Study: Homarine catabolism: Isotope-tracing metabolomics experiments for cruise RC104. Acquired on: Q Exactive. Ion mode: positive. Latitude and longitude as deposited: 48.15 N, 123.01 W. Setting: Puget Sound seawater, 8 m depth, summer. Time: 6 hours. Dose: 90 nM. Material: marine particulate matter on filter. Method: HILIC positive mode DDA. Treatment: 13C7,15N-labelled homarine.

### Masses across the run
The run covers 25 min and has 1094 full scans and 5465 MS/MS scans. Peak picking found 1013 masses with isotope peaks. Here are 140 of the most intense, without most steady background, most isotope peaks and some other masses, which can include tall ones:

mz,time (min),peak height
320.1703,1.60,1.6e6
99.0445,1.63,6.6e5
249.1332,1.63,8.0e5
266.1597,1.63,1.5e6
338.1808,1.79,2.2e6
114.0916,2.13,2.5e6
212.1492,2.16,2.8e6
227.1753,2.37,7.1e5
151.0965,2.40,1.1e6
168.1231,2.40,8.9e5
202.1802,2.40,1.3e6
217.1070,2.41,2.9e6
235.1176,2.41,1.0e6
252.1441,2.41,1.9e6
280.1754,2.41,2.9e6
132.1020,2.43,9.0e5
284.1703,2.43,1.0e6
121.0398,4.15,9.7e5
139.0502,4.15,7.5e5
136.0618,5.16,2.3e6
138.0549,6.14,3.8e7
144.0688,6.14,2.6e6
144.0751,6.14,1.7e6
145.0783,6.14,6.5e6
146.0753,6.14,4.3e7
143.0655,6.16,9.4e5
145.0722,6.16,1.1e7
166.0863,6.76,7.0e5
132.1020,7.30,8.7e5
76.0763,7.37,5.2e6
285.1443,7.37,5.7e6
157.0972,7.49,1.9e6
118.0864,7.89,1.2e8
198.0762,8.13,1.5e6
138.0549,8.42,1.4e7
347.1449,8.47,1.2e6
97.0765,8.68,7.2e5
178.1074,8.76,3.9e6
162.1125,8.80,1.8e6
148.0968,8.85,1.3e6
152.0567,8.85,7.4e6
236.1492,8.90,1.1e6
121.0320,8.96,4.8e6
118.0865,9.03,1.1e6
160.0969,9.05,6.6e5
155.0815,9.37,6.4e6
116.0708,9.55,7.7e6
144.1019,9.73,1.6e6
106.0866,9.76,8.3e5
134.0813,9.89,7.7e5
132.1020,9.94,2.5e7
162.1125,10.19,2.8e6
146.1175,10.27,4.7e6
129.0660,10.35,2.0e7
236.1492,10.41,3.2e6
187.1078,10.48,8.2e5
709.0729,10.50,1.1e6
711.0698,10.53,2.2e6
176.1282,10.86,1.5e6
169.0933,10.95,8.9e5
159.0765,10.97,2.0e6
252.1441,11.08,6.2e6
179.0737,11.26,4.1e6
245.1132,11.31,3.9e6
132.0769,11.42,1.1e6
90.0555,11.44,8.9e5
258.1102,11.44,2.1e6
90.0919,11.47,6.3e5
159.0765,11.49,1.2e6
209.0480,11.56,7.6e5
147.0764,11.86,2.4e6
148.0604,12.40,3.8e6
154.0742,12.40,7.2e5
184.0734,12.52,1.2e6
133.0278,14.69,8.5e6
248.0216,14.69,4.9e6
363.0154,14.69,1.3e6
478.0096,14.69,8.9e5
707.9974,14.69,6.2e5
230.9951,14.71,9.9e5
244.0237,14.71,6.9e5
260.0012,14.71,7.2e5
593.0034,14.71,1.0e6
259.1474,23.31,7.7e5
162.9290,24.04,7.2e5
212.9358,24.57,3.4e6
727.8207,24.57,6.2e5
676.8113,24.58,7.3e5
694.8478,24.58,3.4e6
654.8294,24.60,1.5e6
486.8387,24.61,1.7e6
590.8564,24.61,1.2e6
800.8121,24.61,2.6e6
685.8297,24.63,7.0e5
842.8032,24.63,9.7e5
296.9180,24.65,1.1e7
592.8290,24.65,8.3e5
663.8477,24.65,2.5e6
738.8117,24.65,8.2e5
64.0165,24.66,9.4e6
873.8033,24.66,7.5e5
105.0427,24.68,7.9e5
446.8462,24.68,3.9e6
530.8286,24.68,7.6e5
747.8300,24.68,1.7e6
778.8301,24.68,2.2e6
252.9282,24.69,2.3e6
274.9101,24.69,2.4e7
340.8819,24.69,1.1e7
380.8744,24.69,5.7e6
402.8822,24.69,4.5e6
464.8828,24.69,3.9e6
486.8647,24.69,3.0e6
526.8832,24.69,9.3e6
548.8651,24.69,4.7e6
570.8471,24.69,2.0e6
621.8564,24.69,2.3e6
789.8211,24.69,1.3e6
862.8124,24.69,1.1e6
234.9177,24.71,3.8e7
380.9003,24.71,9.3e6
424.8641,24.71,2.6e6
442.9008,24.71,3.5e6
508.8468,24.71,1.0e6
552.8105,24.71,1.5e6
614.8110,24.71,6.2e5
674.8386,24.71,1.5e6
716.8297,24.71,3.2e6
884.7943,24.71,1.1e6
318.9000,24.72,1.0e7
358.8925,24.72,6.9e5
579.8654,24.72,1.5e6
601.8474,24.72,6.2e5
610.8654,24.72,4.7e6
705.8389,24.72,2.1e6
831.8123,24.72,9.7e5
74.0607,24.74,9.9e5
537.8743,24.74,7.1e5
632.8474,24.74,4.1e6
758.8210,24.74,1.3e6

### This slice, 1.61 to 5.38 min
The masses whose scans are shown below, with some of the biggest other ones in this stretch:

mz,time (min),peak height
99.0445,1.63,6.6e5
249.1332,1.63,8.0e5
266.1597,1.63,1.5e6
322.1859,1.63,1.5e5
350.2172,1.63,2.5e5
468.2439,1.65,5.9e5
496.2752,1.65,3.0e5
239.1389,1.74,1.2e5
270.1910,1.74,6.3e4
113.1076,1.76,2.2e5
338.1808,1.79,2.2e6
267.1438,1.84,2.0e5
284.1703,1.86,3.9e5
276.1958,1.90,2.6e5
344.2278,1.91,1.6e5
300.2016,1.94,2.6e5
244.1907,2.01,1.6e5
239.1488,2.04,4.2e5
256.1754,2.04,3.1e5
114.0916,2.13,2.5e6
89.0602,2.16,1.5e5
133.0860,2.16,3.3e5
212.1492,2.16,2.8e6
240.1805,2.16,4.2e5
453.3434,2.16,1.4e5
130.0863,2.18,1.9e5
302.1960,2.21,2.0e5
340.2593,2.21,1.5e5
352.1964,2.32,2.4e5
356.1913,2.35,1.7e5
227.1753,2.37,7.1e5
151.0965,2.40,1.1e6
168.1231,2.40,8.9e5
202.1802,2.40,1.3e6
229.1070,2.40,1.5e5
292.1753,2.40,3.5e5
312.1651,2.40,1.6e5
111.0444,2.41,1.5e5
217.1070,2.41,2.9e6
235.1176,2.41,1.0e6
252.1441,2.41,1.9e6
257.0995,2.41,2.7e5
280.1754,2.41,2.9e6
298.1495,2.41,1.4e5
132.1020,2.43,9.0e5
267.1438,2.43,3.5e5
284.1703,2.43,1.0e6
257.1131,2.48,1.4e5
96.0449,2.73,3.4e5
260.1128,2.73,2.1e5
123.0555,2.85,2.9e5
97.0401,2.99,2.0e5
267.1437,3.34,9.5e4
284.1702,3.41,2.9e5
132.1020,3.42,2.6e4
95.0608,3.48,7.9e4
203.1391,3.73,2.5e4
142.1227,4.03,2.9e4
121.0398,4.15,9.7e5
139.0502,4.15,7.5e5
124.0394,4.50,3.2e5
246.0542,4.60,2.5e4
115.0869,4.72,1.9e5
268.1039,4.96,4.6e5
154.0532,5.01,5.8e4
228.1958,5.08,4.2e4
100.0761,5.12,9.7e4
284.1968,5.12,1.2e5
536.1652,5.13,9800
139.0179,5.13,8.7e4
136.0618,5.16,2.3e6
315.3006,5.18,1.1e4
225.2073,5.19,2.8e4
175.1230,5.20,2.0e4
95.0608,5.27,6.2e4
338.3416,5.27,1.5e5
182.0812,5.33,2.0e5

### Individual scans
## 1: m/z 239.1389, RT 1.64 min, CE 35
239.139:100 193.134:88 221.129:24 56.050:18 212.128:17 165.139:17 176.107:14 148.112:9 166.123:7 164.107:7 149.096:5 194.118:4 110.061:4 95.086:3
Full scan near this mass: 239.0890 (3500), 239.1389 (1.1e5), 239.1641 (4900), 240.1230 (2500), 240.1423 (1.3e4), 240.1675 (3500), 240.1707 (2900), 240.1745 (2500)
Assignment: The ion is C12H19N2O3+. (p = 0.98).
Assigned peaks: 56.050: C3H6N+ (loss of C9H13NO3); 110.061: C6H8NO+ (loss of C6H11NO2); 148.112: C10H14N+ (loss of C2H5NO3); 149.096: C10H13O+ (loss of C2H6N2O2); 164.107: C10H14NO+ (loss of C2H5NO2); 165.139: C10H17N2+ (loss of C2H2O3); 166.123: C10H16NO+ (loss of C2H3NO2); 176.107: C11H14NO+ (loss of CH5NO2); 193.134: C11H17N2O+ (loss of CH2O2); 194.118: C11H16NO2+ (loss of CH3NO); 212.128: C11H18NO3+ (loss of HCN); 221.129: C12H17N2O2+ (loss of H2O); 239.139: C12H19N2O3+ (precursor)

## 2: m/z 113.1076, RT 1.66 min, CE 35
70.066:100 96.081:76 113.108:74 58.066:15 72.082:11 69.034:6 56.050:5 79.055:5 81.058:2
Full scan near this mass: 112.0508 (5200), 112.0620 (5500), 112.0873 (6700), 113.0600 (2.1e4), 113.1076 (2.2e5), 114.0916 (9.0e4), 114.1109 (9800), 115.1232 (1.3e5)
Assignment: Likely formula C6H12N2 ([M+H]+, ion C6H13N2+). (p = 0.96).
Assigned peaks: 56.050: C3H6N+ (loss of C3H7N); 58.066: C3H8N+ (loss of C3H5N); 70.066: C4H8N+ (loss of C2H5N); 72.082: C4H10N+ (loss of C2H3N); 96.081: C6H10N+ (loss of NH3); 113.108: C6H13N2+ (precursor)

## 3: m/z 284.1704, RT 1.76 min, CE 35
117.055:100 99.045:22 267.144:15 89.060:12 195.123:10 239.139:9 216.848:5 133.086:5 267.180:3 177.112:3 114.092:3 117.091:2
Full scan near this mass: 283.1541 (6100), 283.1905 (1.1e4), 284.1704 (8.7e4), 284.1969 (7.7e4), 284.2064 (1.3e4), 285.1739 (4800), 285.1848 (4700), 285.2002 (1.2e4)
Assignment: Likely formula C11H22O7 ([M+NH4]+, ion C11H26NO7+). (p = 0.99).
Assigned peaks: 89.060: C4H9O2+ (loss of C7H17NO5); 99.045: C5H7O2+; 117.055: C5H9O3+; 133.086: C6H13O3+ (loss of C5H13NO4); 195.123: C8H19O5+ (loss of C3H7NO2); 267.144: C11H23O7+ (loss of NH3)
Structure candidates for C11H22O7 [M+NH4]+, most likely first: 0.15 CC(O)C(=O)OCCOCCOCCOCCO (in silico); 0.85 not listed

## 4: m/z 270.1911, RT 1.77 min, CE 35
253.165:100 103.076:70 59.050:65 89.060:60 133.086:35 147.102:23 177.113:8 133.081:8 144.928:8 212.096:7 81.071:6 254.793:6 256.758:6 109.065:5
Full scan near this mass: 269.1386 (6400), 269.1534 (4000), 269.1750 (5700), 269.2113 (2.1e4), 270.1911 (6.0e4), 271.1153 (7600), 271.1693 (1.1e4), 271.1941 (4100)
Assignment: [M+NH4]+ of C11H24O6, probably 2,5,8,11,14-Pentaoxahexadecan-16-ol, COCCOCCOCCOCCOCCO. (p = 0.87).
Assigned peaks: 59.050: C3H7O+; 81.071: C6H9+; 89.060: C4H9O2+; 103.076: C5H11O2+ (*CCOCCOC); 109.065: C7H9O+; 133.086: C6H13O3+; 147.102: C7H15O3+ (*CCOCCOCCOC); 177.113: C8H17O4+; 253.165: C11H25O6+ (loss of NH3)
Structure candidates for C11H24O6 [M+NH4]+, most likely first: 0.87 2,5,8,11,14-Pentaoxahexadecan-16-ol, COCCOCCOCCOCCOCCO; 0.13 not listed

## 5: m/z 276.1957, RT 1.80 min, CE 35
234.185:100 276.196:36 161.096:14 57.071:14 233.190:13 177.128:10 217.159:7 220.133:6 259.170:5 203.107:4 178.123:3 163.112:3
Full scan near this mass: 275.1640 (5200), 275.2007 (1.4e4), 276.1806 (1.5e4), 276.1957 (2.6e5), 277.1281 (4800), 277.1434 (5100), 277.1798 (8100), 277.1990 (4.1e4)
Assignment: The ion is C17H26NO2+. (p = 0.93).
Assigned peaks: 57.071: C4H9+; 161.096: C11H13O+ (loss of C6H13NO); 177.128: C12H17O+ (loss of C5H9NO); 217.159: C15H21O+ (loss of C2H5NO); 220.133: C13H18NO2+ (loss of C4H8); 233.190: C16H25O+ (loss of HNCO); 234.185: C15H24NO+ (loss of C2H2O); 259.170: C17H23O2+ (loss of NH3); 276.196: C17H26NO2+ (precursor)
Structure candidates for C17H25NO2 [M+H]+, most likely first: 0.10 CC(C)(C)c1cc(C2CC(=O)N2)cc(C(C)(C)C)c1O (in silico); 0.03 3-(3,5-ditert-butyl-2-hydroxyphenyl)prop-2-enamide, CC(C)(C)c1cc(C=CC(N)=O)c(O)c(C(C)(C)C)c1; 0.87 not listed

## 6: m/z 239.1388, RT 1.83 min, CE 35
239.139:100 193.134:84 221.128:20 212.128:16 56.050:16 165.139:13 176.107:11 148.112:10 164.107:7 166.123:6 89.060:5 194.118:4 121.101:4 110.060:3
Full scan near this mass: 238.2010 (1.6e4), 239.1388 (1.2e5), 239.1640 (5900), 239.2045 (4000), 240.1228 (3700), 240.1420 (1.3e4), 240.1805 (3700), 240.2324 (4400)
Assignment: The ion is C12H19N2O3+. (p = 0.98).
Assigned peaks: 56.050: C3H6N+ (loss of C9H13NO3); 121.101: C9H13+ (loss of C3H6N2O3); 148.112: C10H14N+ (loss of C2H5NO3); 164.107: C10H14NO+ (loss of C2H5NO2); 165.139: C10H17N2+ (loss of C2H2O3); 166.123: C10H16NO+ (loss of C2H3NO2); 176.107: C11H14NO+ (loss of CH5NO2); 193.134: C11H17N2O+ (loss of CH2O2); 194.118: C11H16NO2+ (loss of CH3NO); 212.128: C11H18NO3+ (loss of HCN); 221.128: C12H17N2O2+ (loss of H2O); 239.139: C12H19N2O3+ (precursor)
Structure candidates for C12H18N2O3 [M+H]+, most likely first: 0.04 O=C(O)C1C2CNCC(C2)C2CCCC(=O)N21; 0.04 2-amino-6-(2-formyl-5-methylpyrrol-1-yl)hexanoic acid, Cc1ccc(C=O)n1CCCCC(N)C(=O)O (in silico); 0.03 O=C(O)C1CC2(CN1)CC1(CCCC1)NC2=O; 0.89 not listed

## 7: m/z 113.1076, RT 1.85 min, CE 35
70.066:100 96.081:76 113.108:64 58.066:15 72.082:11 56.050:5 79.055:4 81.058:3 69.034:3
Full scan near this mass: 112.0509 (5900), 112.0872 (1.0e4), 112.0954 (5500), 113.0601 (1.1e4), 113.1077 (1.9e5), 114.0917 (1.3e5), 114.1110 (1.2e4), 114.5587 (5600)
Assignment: Likely formula C6H12N2 ([M+H]+, ion C6H13N2+). (p = 0.96).
Assigned peaks: 56.050: C3H6N+ (loss of C3H7N); 58.066: C3H8N+ (loss of C3H5N); 70.066: C4H8N+ (loss of C2H5N); 72.082: C4H10N+ (loss of C2H3N); 96.081: C6H10N+ (loss of NH3); 113.108: C6H13N2+ (precursor)

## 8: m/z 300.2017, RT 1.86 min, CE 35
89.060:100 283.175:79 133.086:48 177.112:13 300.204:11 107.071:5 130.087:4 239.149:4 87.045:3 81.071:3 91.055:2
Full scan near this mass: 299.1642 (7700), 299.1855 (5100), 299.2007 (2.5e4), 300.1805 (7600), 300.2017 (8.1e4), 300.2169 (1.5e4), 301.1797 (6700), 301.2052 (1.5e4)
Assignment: [M+NH4]+ of C12H26O7: Hexaethylene glycol, OCCOCCOCCOCCOCCOCCO. (p = 0.93).
Assigned peaks: 89.060: C4H9O2+ (*CCOCCO); 107.071: C4H11O3+ (*OCCOCCO); 133.086: C6H13O3+ (*CCOCCOCCO); 283.175: C12H27O7+ (loss of NH3); 300.204: C12H30NO7+ (precursor)
Structure candidates for C12H26O7 [M+NH4]+, most likely first: 0.93 Hexaethylene glycol, OCCOCCOCCOCCOCCOCCO; 0.07 not listed

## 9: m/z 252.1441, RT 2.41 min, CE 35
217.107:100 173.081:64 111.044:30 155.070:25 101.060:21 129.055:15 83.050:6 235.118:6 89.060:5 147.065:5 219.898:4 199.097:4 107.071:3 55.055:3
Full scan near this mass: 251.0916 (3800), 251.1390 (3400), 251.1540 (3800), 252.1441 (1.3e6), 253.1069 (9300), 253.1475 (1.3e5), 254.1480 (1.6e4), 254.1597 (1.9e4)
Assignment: [M+NH4]+ of C10H18O6; best candidate, uncertain: 6-[2-(2-hydroxyethoxy)ethoxy]-6-oxohexanoic acid, O=C(O)CCCCC(=O)OCCOCCO. (p = 0.64).
Assigned peaks: 83.050: C5H7O+; 89.060: C4H9O2+ (loss of C6H13NO4); 101.060: C5H9O2+ (loss of C5H13NO4); 111.044: C6H7O2+; 129.055: C6H9O3+; 147.065: C6H11O4+ (loss of C4H11NO2); 155.070: C8H11O3+; 173.081: C8H13O4+; 199.097: C10H15O4+ (loss of 2 H2O + NH3); 217.107: C10H17O5+ (loss of H2O + NH3); 235.118: C10H19O6+ (loss of NH3)
Structure candidates for C10H18O6 [M+NH4]+, most likely first: 0.64 6-[2-(2-hydroxyethoxy)ethoxy]-6-oxohexanoic acid, O=C(O)CCCCC(=O)OCCOCCO; 0.15 bis(2-hydroxyethyl) hexanedioate, O=C(CCCCC(=O)OCCO)OCCO; 0.21 not listed

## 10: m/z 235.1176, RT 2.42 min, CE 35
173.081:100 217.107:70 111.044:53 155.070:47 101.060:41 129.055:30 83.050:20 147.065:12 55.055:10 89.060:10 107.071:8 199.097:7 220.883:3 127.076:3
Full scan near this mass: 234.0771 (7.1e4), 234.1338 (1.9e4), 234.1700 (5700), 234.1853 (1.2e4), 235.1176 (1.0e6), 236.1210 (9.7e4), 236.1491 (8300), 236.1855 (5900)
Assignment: Appears at about the same time as scan 9, and together they fit one molecule, C10H18O6, as [M+NH4]+ there and [M+H]+ here. So this ion is probably C10H19O6+.
Assigned peaks: 55.055: C4H7+ (loss of C6H12O6); 83.050: C5H7O+ (loss of C5H12O5); 89.060: C4H9O2+ (loss of C6H10O4); 101.060: C5H9O2+ (loss of C5H10O4); 107.071: C4H11O3+ (loss of C6H8O3); 111.044: C6H7O2+; 129.055: C6H9O3+ (loss of C4H10O3); 147.065: C6H11O4+ (loss of C4H8O2); 155.070: C8H11O3+; 173.081: C8H13O4+ (loss of C2H6O2); 199.097: C10H15O4+ (loss of 2 H2O); 217.107: C10H17O5+ (loss of H2O)

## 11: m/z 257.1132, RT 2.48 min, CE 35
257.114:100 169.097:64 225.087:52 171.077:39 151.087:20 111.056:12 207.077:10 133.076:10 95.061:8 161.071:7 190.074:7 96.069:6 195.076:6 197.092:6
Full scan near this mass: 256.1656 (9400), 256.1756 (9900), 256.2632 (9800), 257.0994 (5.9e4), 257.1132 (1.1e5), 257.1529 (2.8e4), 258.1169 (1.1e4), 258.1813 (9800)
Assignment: The ion is C11H17N2O5+. (p = 0.93).
Assigned peaks: 95.061: C5H7N2+ (loss of C6H10O5); 111.056: C5H7N2O+ (loss of C6H10O4); 133.076: C8H9N2+ (loss of C3H8O5); 151.087: C8H11N2O+ (loss of C3H6O4); 161.071: C9H9N2O+; 169.097: C8H13N2O2+ (loss of C3H4O3); 171.077: C7H11N2O3+ (loss of C4H6O2); 190.074: C10H10N2O2+•; 195.076: C9H11N2O3+ (loss of C2H6O2); 197.092: C9H13N2O3+ (loss of C2H4O2); 207.077: C10H11N2O3+; 225.087: C10H13N2O4+ (loss of CH4O); 257.114: C11H17N2O5+ (precursor)

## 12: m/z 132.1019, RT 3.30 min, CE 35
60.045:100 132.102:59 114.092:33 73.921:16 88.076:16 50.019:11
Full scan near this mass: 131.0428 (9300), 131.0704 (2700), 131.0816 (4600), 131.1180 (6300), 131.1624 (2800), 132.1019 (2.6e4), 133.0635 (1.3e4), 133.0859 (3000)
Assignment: The ion is C6H14NO2+. (p = 1.00).
Assigned peaks: 60.045: C2H6NO+ (loss of C4H8O); 88.076: C4H10NO+ (loss of C2H4O); 114.092: C6H12NO+ (loss of H2O); 132.102: C6H14NO2+ (precursor)

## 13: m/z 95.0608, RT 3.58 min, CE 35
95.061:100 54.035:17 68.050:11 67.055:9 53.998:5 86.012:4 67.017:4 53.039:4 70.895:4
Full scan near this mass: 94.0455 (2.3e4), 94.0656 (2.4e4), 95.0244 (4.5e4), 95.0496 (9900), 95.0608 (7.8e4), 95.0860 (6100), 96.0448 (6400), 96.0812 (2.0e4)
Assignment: The ion is C5H7N2+. (p = 0.94).
Assigned peaks: 53.039: C4H5+ (loss of CH2N2); 54.035: C3H4N+ (loss of C2H3N); 68.050: C4H6N+ (loss of HCN); 95.061: C5H7N2+ (precursor)

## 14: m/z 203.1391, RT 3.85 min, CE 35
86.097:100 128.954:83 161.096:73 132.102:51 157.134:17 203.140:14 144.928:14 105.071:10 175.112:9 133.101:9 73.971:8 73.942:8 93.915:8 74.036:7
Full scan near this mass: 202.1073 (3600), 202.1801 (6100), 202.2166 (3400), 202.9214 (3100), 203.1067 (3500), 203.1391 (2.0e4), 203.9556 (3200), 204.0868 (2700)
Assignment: Likely formula C9H18N2O3 ([M+H]+, ion C9H19N2O3+).

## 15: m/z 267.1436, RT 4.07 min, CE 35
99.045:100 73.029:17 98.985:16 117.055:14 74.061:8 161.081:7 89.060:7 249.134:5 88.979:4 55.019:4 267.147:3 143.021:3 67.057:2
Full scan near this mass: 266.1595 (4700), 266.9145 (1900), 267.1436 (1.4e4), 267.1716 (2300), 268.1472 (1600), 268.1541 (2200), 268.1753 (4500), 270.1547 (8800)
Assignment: Likely formula C11H22O7 ([M+H]+, ion C11H23O7+). (p = 0.98).
Assigned peaks: 73.029: C3H5O2+ (loss of C8H18O5); 89.060: C4H9O2+ (loss of C7H14O5); 99.045: C5H7O2+; 117.055: C5H9O3+ (loss of C6H14O4); 161.081: C7H13O4+ (loss of C4H10O3); 249.134: C11H21O6+ (loss of H2O); 267.147: C11H23O7+ (precursor)
Structure candidates for C11H22O7 [M+H]+, most likely first: 0.04 O=C(O)CCOCCOCCOCCOCCO (in silico); 0.03 O=C(CCO)OCCOCCOCCOCCO (in silico); 0.03 O=C(CCOCCO)OCCOCCOCCO (in silico); 0.90 not listed

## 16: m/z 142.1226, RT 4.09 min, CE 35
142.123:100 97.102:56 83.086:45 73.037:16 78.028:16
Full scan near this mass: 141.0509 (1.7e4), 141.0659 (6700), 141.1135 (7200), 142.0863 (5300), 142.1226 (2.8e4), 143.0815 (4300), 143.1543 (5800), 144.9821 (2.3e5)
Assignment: The ion is C8H16NO+. (p = 0.99).
Assigned peaks: 83.086: C6H11+ (loss of C2H5NO); 97.102: C7H13+ (loss of CH3NO); 142.123: C8H16NO+ (precursor)

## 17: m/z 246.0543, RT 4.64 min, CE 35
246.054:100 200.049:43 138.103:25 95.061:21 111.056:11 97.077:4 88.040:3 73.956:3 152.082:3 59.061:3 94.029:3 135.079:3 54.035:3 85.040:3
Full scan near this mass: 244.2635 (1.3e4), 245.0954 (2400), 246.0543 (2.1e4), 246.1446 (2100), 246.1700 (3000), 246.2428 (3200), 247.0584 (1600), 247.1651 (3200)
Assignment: Formula C8H11N3O4S ([M+H]+), rings plus double bonds: 5. No structure assigned.
Assigned peaks: 54.035: C3H4N+ (loss of C5H8N2O4S); 59.061: C2H7N2+ (loss of C6H5NO4S); 85.040: C3H5N2O+ (loss of C5H7NO3S); 88.040: C3H6NO2+ (loss of C5H6N2O2S); 94.029: C5H4NO+ (loss of C3H8N2O3S); 95.061: C5H7N2+ (loss of C3H5NO4S); 97.077: C5H9N2+ (loss of C3H3NO4S); 111.056: C5H7N2O+ (loss of C3H5NO3S); 138.103: C7H12N3+ (loss of CO4S); 152.082: C7H10N3O+ (loss of CH2O3S); 200.049: C7H10N3O2S+ (loss of CH2O2); 246.054: C8H12N3O4S+ (precursor)

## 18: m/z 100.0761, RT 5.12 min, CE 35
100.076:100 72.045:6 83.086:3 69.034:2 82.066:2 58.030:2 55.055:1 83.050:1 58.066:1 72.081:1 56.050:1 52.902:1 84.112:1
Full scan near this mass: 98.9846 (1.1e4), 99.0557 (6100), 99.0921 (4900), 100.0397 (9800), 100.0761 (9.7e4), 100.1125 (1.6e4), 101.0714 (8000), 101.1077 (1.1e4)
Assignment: Likely formula C5H9NO ([M+H]+, ion C5H10NO+). (p = 0.87).
Assigned peaks: 55.055: C4H7+ (loss of CH3NO); 56.050: C3H6N+ (loss of C2H4O); 58.030: C2H4NO+ (loss of C3H6); 58.066: C3H8N+ (loss of C2H2O); 69.034: C4H5O+ (loss of CH5N); 72.045: C3H6NO+ (loss of C2H4); 72.081: C4H10N+ (loss of CO); 82.066: C5H8N+ (loss of H2O); 83.050: C5H7O+ (loss of NH3); 100.076: C5H10NO+ (precursor)
Structure candidates for C5H9NO [M+H]+, most likely first: 0.16 Butyl isocyanate, CCCCN=C=O; 0.07 4-ethylazetidin-2-one, CCC1CC(=O)N1; 0.77 not listed

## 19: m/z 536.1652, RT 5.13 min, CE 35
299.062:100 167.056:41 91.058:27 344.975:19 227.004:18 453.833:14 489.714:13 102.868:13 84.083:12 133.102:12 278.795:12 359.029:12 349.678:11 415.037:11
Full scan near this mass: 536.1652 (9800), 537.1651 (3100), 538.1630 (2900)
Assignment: Reads as siloxane background ion. (p = 0.95)

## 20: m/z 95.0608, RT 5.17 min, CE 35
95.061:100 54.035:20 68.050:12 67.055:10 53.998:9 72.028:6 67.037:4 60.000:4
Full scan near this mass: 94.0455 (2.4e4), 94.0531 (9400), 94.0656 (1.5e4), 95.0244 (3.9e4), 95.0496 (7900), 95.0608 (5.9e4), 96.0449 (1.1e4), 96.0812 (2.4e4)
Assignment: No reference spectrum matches. No confident formula. Neutral losses: HCN to 68.050. Low-mass fragments fit 68.050 C4H6N+, 67.055 C5H7+. The spectrum may be mixed.

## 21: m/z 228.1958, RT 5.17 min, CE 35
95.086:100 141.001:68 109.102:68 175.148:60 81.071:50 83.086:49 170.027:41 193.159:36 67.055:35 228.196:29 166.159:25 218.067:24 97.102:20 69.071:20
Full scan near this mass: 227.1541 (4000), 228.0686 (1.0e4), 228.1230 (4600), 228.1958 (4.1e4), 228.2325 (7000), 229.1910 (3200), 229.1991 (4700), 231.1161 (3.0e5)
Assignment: Likely formula C13H25NO2 ([M+H]+, ion C13H26NO2+). (p = 0.72).
Assigned peaks: 67.055: C5H7+ (loss of C8H19NO2); 69.071: C5H9+ (loss of C8H17NO2); 81.071: C6H9+ (loss of C7H17NO2); 83.086: C6H11+ (loss of C7H15NO2); 95.086: C7H11+ (loss of C6H15NO2); 97.102: C7H13+ (loss of C6H13NO2); 109.102: C8H13+ (loss of C5H13NO2); 166.159: C11H20N+ (loss of C2H6O2); 175.148: C13H19+ (loss of 2 H2O + NH3); 193.159: C13H21O+ (loss of H2O + NH3); 228.196: C13H26NO2+ (precursor)
Structure candidates for C13H25NO2 [M+H]+, most likely first: 0.33 13-aminotridec-8-enoic acid, NCCCCC=CCCCCCCC(=O)O; 0.67 not listed

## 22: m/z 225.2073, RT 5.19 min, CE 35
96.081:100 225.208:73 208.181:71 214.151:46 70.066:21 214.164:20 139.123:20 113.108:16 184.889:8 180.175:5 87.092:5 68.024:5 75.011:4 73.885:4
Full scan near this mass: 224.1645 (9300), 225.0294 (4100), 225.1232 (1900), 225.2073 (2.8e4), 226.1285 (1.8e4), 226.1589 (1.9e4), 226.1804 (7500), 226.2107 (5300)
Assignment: Likely formula C12H24N4 ([M+H]+, ion C12H25N4+). (p = 0.89).
Assigned peaks: 70.066: C4H8N+ (loss of C8H17N3); 87.092: C4H11N2+ (loss of C8H14N2); 96.081: C6H10N+ (loss of C6H15N3); 113.108: C6H13N2+ (loss of C6H12N2); 139.123: C8H15N2+ (loss of C4H10N2); 208.181: C12H22N3+ (loss of NH3); 225.208: C12H25N4+ (precursor)
Structure candidates for C12H24N4 [M+H]+, most likely first: 0.14 CC1CC2NC(C)NC3NC(C)CC(N1)C23; 0.10 5,12-dimethyl-1,4,8,11-tetrazacyclotetradeca-4,11-diene, CC1=NCCNCCC(C)=NCCNCC1; 0.04 CC1CC2NC(C)CC3NC(C)CC(N1)N32; 0.72 not listed

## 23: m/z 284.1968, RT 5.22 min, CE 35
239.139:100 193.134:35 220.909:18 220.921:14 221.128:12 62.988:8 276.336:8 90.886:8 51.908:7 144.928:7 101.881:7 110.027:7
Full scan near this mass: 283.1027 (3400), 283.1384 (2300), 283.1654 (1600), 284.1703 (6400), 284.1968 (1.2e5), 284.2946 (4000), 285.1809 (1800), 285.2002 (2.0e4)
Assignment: Ion formula probably C14H26N3O3+. This scan alone may not settle the call. (p = 0.69).
Assigned peaks: 193.134: C11H17N2O+ (loss of C3H9NO2); 221.128: C12H17N2O2+; 239.139: C12H19N2O3+ (loss of C2H7N)

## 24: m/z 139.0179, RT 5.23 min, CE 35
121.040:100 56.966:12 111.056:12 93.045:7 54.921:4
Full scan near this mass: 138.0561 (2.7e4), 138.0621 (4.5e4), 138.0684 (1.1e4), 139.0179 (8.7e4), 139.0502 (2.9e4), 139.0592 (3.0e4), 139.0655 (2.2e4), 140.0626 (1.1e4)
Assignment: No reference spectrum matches. No confident formula. The spectrum may be mixed.

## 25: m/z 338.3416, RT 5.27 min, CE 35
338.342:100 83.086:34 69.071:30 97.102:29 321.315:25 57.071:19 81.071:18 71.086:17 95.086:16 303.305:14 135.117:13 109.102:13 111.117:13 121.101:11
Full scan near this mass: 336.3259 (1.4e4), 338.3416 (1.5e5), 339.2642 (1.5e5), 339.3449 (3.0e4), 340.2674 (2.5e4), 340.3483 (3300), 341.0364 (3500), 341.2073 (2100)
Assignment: Likely the lipid FA 22:1 amide (C22H43NO, [M+H]+). (p = 0.85).
Assigned peaks: 57.071: C4H9+; 69.071: C5H9+; 71.086: C5H11+; 81.071: C6H9+; 83.086: C6H11+; 95.086: C7H11+; 97.102: C7H13+; 109.102: C8H13+; 111.117: C8H15+; 121.101: C9H13+; 135.117: C10H15+; 321.315: C22H41O+ (loss of NH3); 338.342: C22H44NO+ (precursor)

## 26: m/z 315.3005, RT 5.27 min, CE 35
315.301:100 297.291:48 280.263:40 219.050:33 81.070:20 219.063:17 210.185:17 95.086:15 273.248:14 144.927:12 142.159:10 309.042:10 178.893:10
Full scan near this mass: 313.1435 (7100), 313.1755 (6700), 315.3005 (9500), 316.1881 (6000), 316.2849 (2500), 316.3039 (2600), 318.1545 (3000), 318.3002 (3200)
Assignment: Ion formula probably C18H39N2O2+. (p = 0.79).
Assigned peaks: 81.070: C6H9+; 95.086: C7H11+; 142.159: C9H20N+ (loss of C9H19NO2); 280.263: C18H34NO+ (loss of H2O + NH3); 297.291: C18H37N2O+ (loss of H2O); 315.301: C18H39N2O2+ (precursor)
Structure candidates, most likely first: 0.07 2-aminooctadec-9-enoic acid, CCCCCCCCC=CCCCCCCC(N)C(=O)O as [M+NH4]+; 0.06 18-aminooctadec-9-enoic acid, NCCCCCCCCC=CCCCCCCCC(=O)O as [M+NH4]+; 0.04 CCCCCCCCCCCC(O)CC(=O)NCCCCN as [M+H]+ (in silico); 0.83 not listed

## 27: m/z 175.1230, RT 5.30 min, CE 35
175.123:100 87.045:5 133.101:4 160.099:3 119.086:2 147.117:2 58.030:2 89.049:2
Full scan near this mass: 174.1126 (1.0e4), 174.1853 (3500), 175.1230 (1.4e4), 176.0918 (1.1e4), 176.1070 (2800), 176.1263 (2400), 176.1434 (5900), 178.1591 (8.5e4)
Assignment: Ion formula probably C11H15N2+.

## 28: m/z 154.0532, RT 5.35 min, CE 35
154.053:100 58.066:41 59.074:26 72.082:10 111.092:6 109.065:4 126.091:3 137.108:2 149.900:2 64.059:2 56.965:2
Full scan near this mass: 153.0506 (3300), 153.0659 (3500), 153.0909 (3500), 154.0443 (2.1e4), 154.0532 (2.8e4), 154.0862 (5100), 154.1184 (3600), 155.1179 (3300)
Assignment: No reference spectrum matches. No confident formula. The spectrum may be mixed.

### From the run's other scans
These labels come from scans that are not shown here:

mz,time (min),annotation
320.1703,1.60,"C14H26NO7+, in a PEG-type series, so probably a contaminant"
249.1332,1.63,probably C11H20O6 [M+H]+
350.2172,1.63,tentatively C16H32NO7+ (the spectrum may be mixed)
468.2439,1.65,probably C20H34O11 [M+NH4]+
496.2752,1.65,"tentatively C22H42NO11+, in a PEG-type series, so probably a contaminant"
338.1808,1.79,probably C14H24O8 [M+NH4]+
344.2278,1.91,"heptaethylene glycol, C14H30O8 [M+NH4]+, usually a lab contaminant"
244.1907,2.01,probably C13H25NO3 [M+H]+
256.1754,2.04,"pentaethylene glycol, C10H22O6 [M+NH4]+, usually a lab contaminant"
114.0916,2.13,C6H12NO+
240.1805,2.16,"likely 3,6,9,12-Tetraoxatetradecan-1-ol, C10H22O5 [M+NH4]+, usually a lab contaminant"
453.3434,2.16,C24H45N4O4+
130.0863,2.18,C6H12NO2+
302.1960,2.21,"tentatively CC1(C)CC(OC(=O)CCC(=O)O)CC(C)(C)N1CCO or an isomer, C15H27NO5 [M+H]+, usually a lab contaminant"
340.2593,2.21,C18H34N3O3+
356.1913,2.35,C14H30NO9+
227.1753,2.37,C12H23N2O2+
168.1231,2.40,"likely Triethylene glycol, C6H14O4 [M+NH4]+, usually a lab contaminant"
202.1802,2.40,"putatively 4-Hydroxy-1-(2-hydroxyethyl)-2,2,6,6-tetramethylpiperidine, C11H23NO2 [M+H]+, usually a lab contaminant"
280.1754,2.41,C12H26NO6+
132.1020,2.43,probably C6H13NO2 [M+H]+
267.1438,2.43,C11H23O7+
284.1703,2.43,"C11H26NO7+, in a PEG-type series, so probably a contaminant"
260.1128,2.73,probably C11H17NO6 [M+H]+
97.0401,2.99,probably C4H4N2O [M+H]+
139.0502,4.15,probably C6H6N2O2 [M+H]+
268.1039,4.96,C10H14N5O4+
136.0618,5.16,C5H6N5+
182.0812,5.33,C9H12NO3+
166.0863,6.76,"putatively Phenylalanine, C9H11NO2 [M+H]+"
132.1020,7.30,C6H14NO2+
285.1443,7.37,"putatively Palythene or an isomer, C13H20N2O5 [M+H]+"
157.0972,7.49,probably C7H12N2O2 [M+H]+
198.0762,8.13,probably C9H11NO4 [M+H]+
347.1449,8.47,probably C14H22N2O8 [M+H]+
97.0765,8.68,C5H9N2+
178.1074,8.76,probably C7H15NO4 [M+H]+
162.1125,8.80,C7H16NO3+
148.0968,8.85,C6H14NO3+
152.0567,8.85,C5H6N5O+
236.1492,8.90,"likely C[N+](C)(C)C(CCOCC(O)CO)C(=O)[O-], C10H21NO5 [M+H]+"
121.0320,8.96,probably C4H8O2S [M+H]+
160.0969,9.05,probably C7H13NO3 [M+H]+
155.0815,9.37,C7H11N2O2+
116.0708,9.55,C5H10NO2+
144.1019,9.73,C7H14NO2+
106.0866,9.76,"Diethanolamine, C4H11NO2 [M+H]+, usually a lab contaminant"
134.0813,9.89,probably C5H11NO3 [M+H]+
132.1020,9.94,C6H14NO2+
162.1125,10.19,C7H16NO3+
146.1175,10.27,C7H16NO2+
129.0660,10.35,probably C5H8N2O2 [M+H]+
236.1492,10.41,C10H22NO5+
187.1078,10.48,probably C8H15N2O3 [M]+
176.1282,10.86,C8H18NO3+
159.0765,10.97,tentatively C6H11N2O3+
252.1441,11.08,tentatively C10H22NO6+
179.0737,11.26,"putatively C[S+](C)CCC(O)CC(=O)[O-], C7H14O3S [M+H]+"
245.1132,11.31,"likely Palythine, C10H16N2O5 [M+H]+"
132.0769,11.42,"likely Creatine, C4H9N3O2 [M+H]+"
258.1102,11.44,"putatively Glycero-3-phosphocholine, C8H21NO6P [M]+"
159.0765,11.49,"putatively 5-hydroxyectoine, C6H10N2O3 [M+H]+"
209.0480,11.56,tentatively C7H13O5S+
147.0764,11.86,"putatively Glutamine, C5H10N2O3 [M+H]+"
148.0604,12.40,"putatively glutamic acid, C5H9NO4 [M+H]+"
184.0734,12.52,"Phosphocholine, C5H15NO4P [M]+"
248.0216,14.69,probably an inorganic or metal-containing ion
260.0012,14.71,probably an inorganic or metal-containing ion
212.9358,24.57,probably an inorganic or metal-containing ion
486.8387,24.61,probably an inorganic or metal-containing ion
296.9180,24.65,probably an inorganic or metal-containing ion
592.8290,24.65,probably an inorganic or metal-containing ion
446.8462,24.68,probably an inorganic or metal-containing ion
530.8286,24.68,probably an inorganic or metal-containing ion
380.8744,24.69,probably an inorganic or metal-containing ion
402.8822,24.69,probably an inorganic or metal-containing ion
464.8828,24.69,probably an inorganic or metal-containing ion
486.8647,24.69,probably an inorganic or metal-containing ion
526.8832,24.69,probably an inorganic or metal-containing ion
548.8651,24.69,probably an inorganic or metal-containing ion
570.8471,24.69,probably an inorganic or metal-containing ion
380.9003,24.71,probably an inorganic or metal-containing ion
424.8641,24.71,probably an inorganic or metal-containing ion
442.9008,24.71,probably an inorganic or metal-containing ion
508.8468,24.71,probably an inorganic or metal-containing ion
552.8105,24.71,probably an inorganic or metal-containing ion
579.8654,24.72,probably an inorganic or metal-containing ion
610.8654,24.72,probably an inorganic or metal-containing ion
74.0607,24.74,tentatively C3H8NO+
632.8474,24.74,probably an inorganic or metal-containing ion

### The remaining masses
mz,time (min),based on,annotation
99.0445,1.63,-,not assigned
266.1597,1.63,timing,probably [M+NH4]+ of the molecule that gives 249.1332 (C11H20O6)
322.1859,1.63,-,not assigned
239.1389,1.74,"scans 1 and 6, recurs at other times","C12H19N2O3+ (perhaps background, or a peak's tail)"
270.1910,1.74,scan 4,"likely 2,5,8,11,14-Pentaoxahexadecan-16-ol, C11H24O6 [M+NH4]+, usually a lab contaminant"
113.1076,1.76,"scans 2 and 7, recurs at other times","probably C6H12N2 [M+H]+ (perhaps background, or a peak's tail)"
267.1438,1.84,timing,"probably [M+H]+ of the molecule that gives 284.1703 (C11H22O7), in a PEG-type series, so probably a contaminant"
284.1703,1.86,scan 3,"probably C11H22O7 [M+NH4]+, in a PEG-type series, so probably a contaminant"
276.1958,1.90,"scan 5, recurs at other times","C17H26NO2+ (perhaps background, or a peak's tail)"
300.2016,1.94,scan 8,"Hexaethylene glycol, C12H26O7 [M+NH4]+, usually a lab contaminant"
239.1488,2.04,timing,"probably [M+H]+ of the molecule that gives 256.1754 (pentaethylene glycol), usually a lab contaminant"
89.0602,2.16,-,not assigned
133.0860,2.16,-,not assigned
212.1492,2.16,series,"likely a PEG-type polymer or detergent, in a series with steps of C2H4O"
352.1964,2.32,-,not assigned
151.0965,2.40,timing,"probably [M+H]+ of the molecule that gives 168.1231 (likely Triethylene glycol), usually a lab contaminant"
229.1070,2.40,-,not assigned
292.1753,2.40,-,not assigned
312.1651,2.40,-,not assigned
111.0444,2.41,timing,"probably an in-source fragment of the molecule that gives 252.1441 (C10H18O6), usually a lab contaminant"
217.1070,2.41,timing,"probably [M+H-H2O]+ of the molecule that gives 252.1441 (C10H18O6), usually a lab contaminant"
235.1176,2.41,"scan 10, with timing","probably [M+H]+ of the molecule that gives 252.1441 (C10H18O6), usually a lab contaminant"
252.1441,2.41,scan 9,"tentatively 6-[2-(2-hydroxyethoxy)ethoxy]-6-oxohexanoic acid, C10H18O6 [M+NH4]+, usually a lab contaminant"
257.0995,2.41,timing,"probably [M+Na]+ of the molecule that gives 252.1441 (C10H18O6), usually a lab contaminant"
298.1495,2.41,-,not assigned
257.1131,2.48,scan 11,C11H17N2O5+
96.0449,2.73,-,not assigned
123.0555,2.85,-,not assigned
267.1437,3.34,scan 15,probably C11H22O7 [M+H]+
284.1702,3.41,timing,probably [M+NH4]+ of the molecule that gives 267.1437 (C11H22O7)
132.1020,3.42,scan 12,C6H14NO2+
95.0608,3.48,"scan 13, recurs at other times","C5H7N2+ (perhaps background, or a peak's tail)"
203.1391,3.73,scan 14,probably C9H18N2O3 [M+H]+
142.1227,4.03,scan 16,C8H16NO+
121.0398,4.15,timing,probably [M+H-H2O]+ of the molecule that gives 139.0502 (C6H6N2O2)
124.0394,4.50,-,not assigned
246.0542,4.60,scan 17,probably C8H11N3O4S [M+H]+
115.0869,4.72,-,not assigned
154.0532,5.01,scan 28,not assigned
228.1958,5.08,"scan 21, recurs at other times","probably C13H25NO2 [M+H]+ (perhaps background, or a peak's tail)"
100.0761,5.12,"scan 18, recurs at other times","probably C5H9NO [M+H]+ (perhaps background, or a peak's tail)"
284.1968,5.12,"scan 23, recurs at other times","tentatively C14H26N3O3+ (perhaps background, or a peak's tail)"
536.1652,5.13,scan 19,probably a siloxane background ion
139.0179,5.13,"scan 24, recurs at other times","not assigned (perhaps background, or a peak's tail)"
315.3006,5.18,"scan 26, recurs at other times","tentatively C18H39N2O2+ (perhaps background, or a peak's tail)"
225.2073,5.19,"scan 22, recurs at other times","probably C12H24N4 [M+H]+ (perhaps background, or a peak's tail)"
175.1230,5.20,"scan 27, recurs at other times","tentatively C11H15N2+ (perhaps background, or a peak's tail)"
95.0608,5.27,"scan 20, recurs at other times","not assigned (perhaps background, or a peak's tail)"
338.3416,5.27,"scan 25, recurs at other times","likely FA 22:1 amide, C22H43NO [M+H]+, usually a lab contaminant (perhaps background, or a peak's tail)"
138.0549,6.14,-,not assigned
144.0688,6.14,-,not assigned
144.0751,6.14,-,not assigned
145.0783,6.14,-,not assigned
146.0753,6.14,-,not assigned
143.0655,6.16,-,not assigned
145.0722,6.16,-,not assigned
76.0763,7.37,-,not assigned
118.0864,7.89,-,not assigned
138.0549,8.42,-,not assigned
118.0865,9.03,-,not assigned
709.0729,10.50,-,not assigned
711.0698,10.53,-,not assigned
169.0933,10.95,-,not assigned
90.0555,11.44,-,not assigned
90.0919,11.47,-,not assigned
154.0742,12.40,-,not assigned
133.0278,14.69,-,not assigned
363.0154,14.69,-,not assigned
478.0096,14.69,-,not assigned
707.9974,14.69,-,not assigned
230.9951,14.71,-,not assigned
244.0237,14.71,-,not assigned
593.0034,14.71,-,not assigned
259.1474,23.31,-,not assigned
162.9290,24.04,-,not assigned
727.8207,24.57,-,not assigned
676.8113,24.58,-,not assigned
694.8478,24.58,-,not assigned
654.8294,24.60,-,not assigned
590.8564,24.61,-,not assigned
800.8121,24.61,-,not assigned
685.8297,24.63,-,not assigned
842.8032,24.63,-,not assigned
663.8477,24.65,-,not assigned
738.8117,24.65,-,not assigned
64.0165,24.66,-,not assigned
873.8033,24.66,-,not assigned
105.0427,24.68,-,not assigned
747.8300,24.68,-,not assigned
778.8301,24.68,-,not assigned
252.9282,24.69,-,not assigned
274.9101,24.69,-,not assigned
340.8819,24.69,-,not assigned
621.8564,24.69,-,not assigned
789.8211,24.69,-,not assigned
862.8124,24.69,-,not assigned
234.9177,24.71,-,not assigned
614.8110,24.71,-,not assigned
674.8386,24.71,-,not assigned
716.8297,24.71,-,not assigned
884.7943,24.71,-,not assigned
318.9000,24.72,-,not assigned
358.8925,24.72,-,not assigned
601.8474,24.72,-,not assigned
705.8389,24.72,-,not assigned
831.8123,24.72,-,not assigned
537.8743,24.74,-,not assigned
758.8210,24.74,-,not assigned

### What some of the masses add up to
- At 1.63 min, 2 masses probably come from one molecule, C11H20O6: 249.1332 [M+H]+ and 266.1597 [M+NH4]+.
- At 1.86 min, 2 masses probably come from one molecule, C11H22O7, in a PEG-type series, so probably a contaminant: 284.1703 [M+NH4]+ and 267.1438 [M+H]+.
- At 2.04 min, 2 masses probably come from one molecule, pentaethylene glycol (C10H22O6), usually a lab contaminant: 256.1754 [M+NH4]+ and 239.1488 [M+H]+.
- At 2.40 min, 2 masses probably come from one molecule, likely Triethylene glycol (C6H14O4), usually a lab contaminant: 168.1231 [M+NH4]+ and 151.0965 [M+H]+.
- At 2.41 min, 5 masses probably come from one molecule, tentatively 6-[2-(2-hydroxyethoxy)ethoxy]-6-oxohexanoic acid (C10H18O6), usually a lab contaminant: 252.1441 [M+NH4]+, 235.1176 [M+H]+, 257.0995 [M+Na]+, 217.1070 [M+H-H2O]+ and 111.0444 fragment.
- At 3.34 min, 2 masses probably come from one molecule, C11H22O7: 267.1437 [M+H]+ and 284.1702 [M+NH4]+.
- At 4.15 min, 2 masses probably come from one molecule, C6H6N2O2: 139.0502 [M+H]+ and 121.0398 [M+H-H2O]+.